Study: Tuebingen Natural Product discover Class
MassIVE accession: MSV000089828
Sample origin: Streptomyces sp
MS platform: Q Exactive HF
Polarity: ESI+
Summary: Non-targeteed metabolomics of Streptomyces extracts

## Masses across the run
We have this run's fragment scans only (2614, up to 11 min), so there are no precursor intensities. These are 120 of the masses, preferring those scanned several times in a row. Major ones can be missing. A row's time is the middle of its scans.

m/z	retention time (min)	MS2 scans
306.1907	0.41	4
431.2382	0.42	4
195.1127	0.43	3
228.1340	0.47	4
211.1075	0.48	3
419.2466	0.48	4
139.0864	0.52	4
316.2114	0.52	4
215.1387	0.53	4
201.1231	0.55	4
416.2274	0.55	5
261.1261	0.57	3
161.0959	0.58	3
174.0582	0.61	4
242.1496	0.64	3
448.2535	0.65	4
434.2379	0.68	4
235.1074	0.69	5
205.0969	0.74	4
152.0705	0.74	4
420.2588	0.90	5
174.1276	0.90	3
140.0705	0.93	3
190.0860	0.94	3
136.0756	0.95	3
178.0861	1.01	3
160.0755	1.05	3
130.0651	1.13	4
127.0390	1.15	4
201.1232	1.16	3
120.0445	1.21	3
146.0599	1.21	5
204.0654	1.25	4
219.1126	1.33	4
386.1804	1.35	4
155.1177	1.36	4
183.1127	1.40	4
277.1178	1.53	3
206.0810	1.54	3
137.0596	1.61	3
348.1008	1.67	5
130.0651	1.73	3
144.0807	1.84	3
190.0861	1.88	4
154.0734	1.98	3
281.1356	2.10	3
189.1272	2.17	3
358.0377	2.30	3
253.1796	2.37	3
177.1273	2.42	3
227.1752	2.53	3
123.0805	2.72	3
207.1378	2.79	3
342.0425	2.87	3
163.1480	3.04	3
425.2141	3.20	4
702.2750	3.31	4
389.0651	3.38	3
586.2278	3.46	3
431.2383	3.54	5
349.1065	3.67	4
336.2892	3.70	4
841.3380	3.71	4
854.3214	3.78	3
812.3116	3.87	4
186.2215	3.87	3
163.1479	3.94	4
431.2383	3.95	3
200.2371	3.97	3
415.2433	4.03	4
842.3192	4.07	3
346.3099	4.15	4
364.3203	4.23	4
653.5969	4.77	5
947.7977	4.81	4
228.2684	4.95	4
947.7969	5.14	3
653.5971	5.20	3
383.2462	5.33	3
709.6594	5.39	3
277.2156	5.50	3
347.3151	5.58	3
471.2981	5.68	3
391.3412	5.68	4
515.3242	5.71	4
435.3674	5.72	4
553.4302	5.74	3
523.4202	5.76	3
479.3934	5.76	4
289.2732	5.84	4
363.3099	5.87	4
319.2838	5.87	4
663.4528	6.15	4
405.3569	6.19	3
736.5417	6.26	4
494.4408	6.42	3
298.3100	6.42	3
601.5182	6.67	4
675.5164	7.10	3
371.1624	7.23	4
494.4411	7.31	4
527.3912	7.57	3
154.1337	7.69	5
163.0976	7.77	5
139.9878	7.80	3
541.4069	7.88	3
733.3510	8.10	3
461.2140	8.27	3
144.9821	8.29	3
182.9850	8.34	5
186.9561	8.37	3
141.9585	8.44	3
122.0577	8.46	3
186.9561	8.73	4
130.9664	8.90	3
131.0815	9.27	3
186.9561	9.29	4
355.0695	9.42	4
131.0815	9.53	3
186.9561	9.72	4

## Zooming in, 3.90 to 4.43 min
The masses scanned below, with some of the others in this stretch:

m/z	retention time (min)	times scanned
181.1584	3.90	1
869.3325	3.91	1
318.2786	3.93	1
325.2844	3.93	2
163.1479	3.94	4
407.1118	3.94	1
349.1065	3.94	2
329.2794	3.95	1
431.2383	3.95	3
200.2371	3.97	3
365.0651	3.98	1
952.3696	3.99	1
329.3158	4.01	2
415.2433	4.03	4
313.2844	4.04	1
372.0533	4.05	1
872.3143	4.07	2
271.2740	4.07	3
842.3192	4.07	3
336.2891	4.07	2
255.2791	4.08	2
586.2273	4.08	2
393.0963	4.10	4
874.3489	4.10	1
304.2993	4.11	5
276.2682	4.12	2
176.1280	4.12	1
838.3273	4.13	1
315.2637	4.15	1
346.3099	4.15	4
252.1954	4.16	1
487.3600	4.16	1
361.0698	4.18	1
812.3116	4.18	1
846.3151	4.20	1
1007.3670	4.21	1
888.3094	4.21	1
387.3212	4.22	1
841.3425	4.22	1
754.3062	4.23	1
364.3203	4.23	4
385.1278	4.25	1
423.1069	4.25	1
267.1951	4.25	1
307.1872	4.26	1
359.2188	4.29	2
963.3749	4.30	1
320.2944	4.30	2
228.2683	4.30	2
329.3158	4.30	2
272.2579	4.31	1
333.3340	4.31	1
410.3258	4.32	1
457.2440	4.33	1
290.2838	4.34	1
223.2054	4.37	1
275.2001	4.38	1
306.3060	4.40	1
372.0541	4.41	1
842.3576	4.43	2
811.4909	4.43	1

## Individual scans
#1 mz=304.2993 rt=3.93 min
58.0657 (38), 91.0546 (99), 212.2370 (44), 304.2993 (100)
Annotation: Peaks explained: 212.2370 C14H30N+, 91.0546 C7H7+, 58.0657 C3H8N+. Benzododecinium, CCCCCCCCCCCC[N+](C)(C)Cc1ccccc1 or a close isomer (C21H38N, [M]+). (p = 0.97) Likely class: Benzene and substituted derivatives.

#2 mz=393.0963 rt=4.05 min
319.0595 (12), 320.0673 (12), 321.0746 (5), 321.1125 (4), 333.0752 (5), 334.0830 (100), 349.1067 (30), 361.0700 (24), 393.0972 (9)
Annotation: Fragments: 361.0700 C21H13O6+, 349.1067 C21H17O5+. The ion is C22H17O7+. May be an in-source fragment. (p = 0.92)

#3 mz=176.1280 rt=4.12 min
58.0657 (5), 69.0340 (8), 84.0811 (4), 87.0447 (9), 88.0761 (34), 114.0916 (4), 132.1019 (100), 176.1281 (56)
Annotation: Peaks explained: 132.1019 C6H14NO2+, 88.0761 C4H10NO+, 87.0447 C4H7O2+. The ion is C8H18NO3+. (p = 1.00)

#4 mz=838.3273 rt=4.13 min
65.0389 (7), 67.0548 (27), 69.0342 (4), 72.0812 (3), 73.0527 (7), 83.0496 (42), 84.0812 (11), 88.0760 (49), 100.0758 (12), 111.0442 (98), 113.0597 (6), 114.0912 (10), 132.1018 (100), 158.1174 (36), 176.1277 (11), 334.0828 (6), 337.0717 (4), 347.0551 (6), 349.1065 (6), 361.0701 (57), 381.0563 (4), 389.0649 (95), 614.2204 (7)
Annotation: Peaks explained: 389.0649 C22H13O7+, 361.0701 C21H13O6+, 158.1174 C8H16NO2+, 111.0442 C6H7O2+, 83.0496 C5H7O+, 67.0548 C5H7+. Best ion formula, uncertain: C43H52NO16+. (p = 0.72)

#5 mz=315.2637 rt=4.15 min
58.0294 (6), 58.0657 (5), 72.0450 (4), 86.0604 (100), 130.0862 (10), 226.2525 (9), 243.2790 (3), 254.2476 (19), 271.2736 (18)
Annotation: Neutral losses: CO2 to 271.2736. Candidate ion formulas, none certain: C17H35N2O3+, score 0.77. Top candidate: [M+H]+ of C17H34N2O3. Assuming C17H35N2O3+: assigned ions: 254.2476 C16H32NO+, 130.0862 C6H12NO2+, 86.0604 C4H8NO+.

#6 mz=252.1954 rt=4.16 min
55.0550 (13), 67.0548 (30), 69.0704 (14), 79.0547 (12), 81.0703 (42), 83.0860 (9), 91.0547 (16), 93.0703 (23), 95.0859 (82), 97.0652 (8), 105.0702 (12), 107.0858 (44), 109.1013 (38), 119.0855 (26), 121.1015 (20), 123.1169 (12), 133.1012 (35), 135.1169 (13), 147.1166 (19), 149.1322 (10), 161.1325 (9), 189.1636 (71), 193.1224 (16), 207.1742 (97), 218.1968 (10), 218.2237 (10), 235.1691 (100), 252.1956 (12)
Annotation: Peaks explained: 235.1691 C15H23O2+, 207.1742 C14H23O+, 189.1636 C14H21+, 95.0859 C7H11+. The ion is C15H26NO2+. (p = 1.00)

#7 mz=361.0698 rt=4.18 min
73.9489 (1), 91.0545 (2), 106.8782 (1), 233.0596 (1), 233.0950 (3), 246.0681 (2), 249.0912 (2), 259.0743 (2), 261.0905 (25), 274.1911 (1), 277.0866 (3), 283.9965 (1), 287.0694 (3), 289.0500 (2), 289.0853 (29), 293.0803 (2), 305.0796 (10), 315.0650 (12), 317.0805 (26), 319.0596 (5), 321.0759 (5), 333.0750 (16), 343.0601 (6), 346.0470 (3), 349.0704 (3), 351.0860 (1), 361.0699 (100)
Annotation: Peaks explained: 343.0601 C21H11O5+, 319.0596 C19H11O5+, 317.0805 C20H13O4+, 315.0650 C20H11O4+, 289.0853 C19H13O3+, 261.0905 C18H13O2+. The ion is C21H13O6+. May be an in-source fragment. (p = 0.98)

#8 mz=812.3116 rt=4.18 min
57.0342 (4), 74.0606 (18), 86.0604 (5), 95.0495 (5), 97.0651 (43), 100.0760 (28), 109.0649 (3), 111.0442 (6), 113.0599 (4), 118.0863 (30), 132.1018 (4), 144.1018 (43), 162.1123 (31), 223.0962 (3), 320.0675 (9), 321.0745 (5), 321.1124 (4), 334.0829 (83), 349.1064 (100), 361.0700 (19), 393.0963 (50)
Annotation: Assigned ions: 393.0963 C22H17O7+, 162.1123 C7H16NO3+, 144.1018 C7H14NO2+, 97.0651 C6H9O+. The ion is C41H50NO16+. (p = 0.99)

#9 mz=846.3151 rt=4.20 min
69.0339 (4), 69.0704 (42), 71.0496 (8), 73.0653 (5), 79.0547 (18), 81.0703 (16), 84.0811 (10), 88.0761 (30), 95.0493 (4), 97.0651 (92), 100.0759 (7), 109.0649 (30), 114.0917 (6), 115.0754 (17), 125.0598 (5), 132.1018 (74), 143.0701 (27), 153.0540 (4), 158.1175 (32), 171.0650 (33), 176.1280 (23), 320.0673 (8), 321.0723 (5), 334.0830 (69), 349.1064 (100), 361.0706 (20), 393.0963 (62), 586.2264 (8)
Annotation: By mass alone: 158.1175 C8H16NO2+, 132.1018 C6H14NO2+, 97.0651 C6H9O+, 88.0761 C4H10NO+, 69.0704 C5H9+.

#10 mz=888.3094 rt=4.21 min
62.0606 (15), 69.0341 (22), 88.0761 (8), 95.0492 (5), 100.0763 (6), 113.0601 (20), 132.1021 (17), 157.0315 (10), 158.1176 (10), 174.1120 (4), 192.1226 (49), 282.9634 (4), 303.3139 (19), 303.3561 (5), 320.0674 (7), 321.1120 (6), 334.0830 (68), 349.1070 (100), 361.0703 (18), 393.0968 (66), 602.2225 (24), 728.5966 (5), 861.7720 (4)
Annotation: By mass alone: 158.1176 C8H16NO2+, 132.1021 C6H14NO2+, 113.0601 C6H9O2+, 100.0763 C5H10NO+, 88.0761 C4H10NO+.

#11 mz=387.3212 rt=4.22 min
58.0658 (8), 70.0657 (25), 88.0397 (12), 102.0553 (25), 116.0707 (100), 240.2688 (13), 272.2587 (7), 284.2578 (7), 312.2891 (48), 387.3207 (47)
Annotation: Neutral losses: C2H5NO2 to 312.2891. Best ion formula, uncertain: C21H43N2O4+. Another ion of the same compound would help confirm this. (p = 0.64)

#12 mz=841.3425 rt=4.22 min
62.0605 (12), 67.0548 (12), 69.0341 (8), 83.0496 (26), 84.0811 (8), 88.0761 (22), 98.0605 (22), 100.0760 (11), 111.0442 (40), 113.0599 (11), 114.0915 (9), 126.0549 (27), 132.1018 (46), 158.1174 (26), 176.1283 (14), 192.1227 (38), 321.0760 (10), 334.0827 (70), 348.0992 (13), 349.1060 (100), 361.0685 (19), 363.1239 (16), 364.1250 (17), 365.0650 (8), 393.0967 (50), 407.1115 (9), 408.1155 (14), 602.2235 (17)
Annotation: By mass alone: 158.1174 C8H16NO2+, 132.1018 C6H14NO2+, 126.0549 C6H8NO2+, 111.0442 C6H7O2+, 83.0496 C5H7O+.

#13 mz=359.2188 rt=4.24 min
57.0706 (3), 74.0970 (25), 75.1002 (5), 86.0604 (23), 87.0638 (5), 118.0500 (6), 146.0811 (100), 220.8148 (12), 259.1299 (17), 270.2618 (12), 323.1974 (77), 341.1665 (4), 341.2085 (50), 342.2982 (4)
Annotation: Neutral losses: H2O to 341.2085, 2 H2O to 323.1974. Fragment formulas: 323.1974 C17H27N2O4+, 146.0811 C6H12NO3+, 86.0604 C4H8NO+, 74.0970 C4H12N+. Best ion formula, uncertain: C17H31N2O6+. (p = 0.76).
Candidates for C17H30N2O6 [M+H]+, with the chance of each: COC(=O)C1CC(O)CN1C(=O)C(NC(=O)OC(C)(C)C)C(C)(C)C (18%) | something else (82%)

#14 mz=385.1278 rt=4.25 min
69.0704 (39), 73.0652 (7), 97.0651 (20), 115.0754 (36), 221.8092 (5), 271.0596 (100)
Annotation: Likely formula C21H20O7 ([M+H]+, ion C21H21O7+). (p = 0.99)

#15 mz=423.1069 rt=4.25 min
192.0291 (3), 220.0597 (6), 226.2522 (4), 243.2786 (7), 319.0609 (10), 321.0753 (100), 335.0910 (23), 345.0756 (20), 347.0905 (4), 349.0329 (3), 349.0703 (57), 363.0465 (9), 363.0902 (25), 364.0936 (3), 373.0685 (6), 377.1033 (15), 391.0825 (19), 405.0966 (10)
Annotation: Assigned ions: 349.0703 C20H13O6+, 335.0910 C20H15O5+, 321.0753 C19H13O5+. Likely formula C23H18O8 ([M+H]+, ion C23H19O8+). (p = 0.75)

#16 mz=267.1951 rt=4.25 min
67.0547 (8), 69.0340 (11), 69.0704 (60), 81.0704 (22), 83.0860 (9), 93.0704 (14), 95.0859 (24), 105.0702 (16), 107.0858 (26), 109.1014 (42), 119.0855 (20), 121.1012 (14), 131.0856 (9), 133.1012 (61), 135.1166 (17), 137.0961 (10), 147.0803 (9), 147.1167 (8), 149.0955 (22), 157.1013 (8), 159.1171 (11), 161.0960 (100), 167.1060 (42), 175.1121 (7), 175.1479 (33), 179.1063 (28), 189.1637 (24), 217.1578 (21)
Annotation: Likely formula C16H26O3 ([M+H]+, ion C16H27O3+). (p = 0.91)

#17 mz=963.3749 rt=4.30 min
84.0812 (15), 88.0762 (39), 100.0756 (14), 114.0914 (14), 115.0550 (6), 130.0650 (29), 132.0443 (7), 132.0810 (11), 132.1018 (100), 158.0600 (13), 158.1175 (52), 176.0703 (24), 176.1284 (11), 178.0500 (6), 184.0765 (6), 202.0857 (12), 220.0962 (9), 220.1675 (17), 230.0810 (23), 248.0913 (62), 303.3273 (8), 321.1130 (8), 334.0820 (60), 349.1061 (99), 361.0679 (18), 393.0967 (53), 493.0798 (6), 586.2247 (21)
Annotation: By mass alone: 158.1175 C8H16NO2+, 132.1018 C6H14NO2+, 130.0650 C9H8N+, 88.0762 C4H10NO+, 84.0812 C5H10N+.

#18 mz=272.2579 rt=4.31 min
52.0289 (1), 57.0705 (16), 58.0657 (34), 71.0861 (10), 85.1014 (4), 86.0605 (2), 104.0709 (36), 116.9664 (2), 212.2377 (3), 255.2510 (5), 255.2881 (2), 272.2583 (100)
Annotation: Assigned product ions: 104.0709 C4H10NO2+, 58.0657 C3H8N+. [M+H]+ of C16H33NO2; probably 2-(Dodecyldimethylammonio)acetate, CCCCCCCCCCCC[N+](C)(C)CC(=O)[O-] or a near isomer. (p = 0.82)

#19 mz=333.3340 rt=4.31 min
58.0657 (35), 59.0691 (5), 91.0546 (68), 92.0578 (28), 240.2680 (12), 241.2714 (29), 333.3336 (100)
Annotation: [M]+ of C23H42N; probably Benzyl-dimethyl-tetradecylammonium, CCCCCCCCCCCCCC[N+](C)(C)Cc1ccccc1 or a near isomer. What was isolated is the M+1 isotope of that ion. (p = 0.83)

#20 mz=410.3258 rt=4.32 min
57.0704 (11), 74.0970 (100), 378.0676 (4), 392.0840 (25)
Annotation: Peaks explained: 74.0970 C4H12N+, 57.0704 C4H9+. The ion is C24H44NO4+. (p = 0.91)

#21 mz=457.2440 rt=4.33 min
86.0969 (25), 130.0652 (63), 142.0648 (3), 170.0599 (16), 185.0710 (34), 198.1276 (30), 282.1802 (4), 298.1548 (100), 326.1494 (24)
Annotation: Fragments: 326.1494 C18H20N3O3+, 298.1548 C17H20N3O2+, 198.1276 C14H16N+, 185.0710 C11H9N2O+, 130.0652 C9H8N+, 86.0969 C5H12N+. Likely formula C24H32N4O5 ([M+H]+, ion C24H33N4O5+). (p = 0.94)

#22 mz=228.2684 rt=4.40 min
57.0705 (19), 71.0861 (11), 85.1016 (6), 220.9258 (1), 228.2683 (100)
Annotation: Assigned ions: 85.1016 C6H13+, 71.0861 C5H11+, 57.0705 C4H9+. The ion is C15H34N+. (p = 1.00)

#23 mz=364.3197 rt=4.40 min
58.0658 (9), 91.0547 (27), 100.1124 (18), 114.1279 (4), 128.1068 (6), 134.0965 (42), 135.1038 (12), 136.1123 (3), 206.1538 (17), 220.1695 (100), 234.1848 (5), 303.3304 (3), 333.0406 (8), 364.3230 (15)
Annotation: Best ion formula, uncertain: C23H42NO2+. A better scan would help confirm this. (p = 0.87)

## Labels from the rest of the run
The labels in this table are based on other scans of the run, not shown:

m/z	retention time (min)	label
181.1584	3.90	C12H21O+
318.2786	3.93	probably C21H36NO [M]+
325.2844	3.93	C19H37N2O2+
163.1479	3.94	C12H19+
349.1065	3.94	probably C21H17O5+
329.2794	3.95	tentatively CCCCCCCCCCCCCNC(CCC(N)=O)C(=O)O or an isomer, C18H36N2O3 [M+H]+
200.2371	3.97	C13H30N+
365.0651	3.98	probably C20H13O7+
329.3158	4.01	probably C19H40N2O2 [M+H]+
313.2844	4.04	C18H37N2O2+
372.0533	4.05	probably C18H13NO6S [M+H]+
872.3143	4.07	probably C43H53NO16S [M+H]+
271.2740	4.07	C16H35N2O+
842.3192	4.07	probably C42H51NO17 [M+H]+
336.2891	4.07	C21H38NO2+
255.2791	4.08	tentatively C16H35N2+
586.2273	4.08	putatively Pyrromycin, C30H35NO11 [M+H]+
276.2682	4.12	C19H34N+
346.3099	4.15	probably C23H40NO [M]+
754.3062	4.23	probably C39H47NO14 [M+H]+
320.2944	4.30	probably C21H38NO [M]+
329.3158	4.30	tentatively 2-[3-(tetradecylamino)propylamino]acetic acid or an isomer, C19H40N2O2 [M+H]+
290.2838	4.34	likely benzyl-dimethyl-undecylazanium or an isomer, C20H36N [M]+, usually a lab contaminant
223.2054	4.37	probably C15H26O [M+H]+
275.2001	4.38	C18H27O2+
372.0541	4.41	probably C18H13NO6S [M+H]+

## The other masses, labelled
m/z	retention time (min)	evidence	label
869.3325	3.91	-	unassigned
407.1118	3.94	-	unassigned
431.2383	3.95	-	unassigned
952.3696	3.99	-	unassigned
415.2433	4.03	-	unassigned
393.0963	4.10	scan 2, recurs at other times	C22H17O7+ (perhaps background, or a peak's tail)
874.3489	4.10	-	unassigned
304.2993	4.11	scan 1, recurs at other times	Benzododecinium or an isomer, C21H38N [M]+, usually a lab contaminant (perhaps background, or a peak's tail)
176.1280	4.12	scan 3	C8H18NO3+
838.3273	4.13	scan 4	tentatively C43H52NO16+
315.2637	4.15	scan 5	unassigned
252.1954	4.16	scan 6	C15H26NO2+
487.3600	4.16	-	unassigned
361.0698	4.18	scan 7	C21H13O6+
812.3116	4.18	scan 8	C41H50NO16+
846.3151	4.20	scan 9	unassigned
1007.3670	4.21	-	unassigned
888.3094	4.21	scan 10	unassigned
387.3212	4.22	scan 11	tentatively C21H43N2O4+
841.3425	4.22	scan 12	unassigned
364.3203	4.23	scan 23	tentatively C23H42NO2+
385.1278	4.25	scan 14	probably C21H20O7 [M+H]+
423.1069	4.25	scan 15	probably C23H18O8 [M+H]+
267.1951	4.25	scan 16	probably C16H26O3 [M+H]+
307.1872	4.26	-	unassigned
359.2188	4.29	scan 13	tentatively C17H31N2O6+
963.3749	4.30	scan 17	unassigned
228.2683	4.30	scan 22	C15H34N+
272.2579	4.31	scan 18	likely 2-(Dodecyldimethylammonio)acetate or an isomer, C16H33NO2 [M+H]+, usually a lab contaminant
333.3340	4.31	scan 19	perhaps an isotope peak of C23H42N+
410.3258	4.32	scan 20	C24H44NO4+
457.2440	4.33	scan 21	probably C24H32N4O5 [M+H]+
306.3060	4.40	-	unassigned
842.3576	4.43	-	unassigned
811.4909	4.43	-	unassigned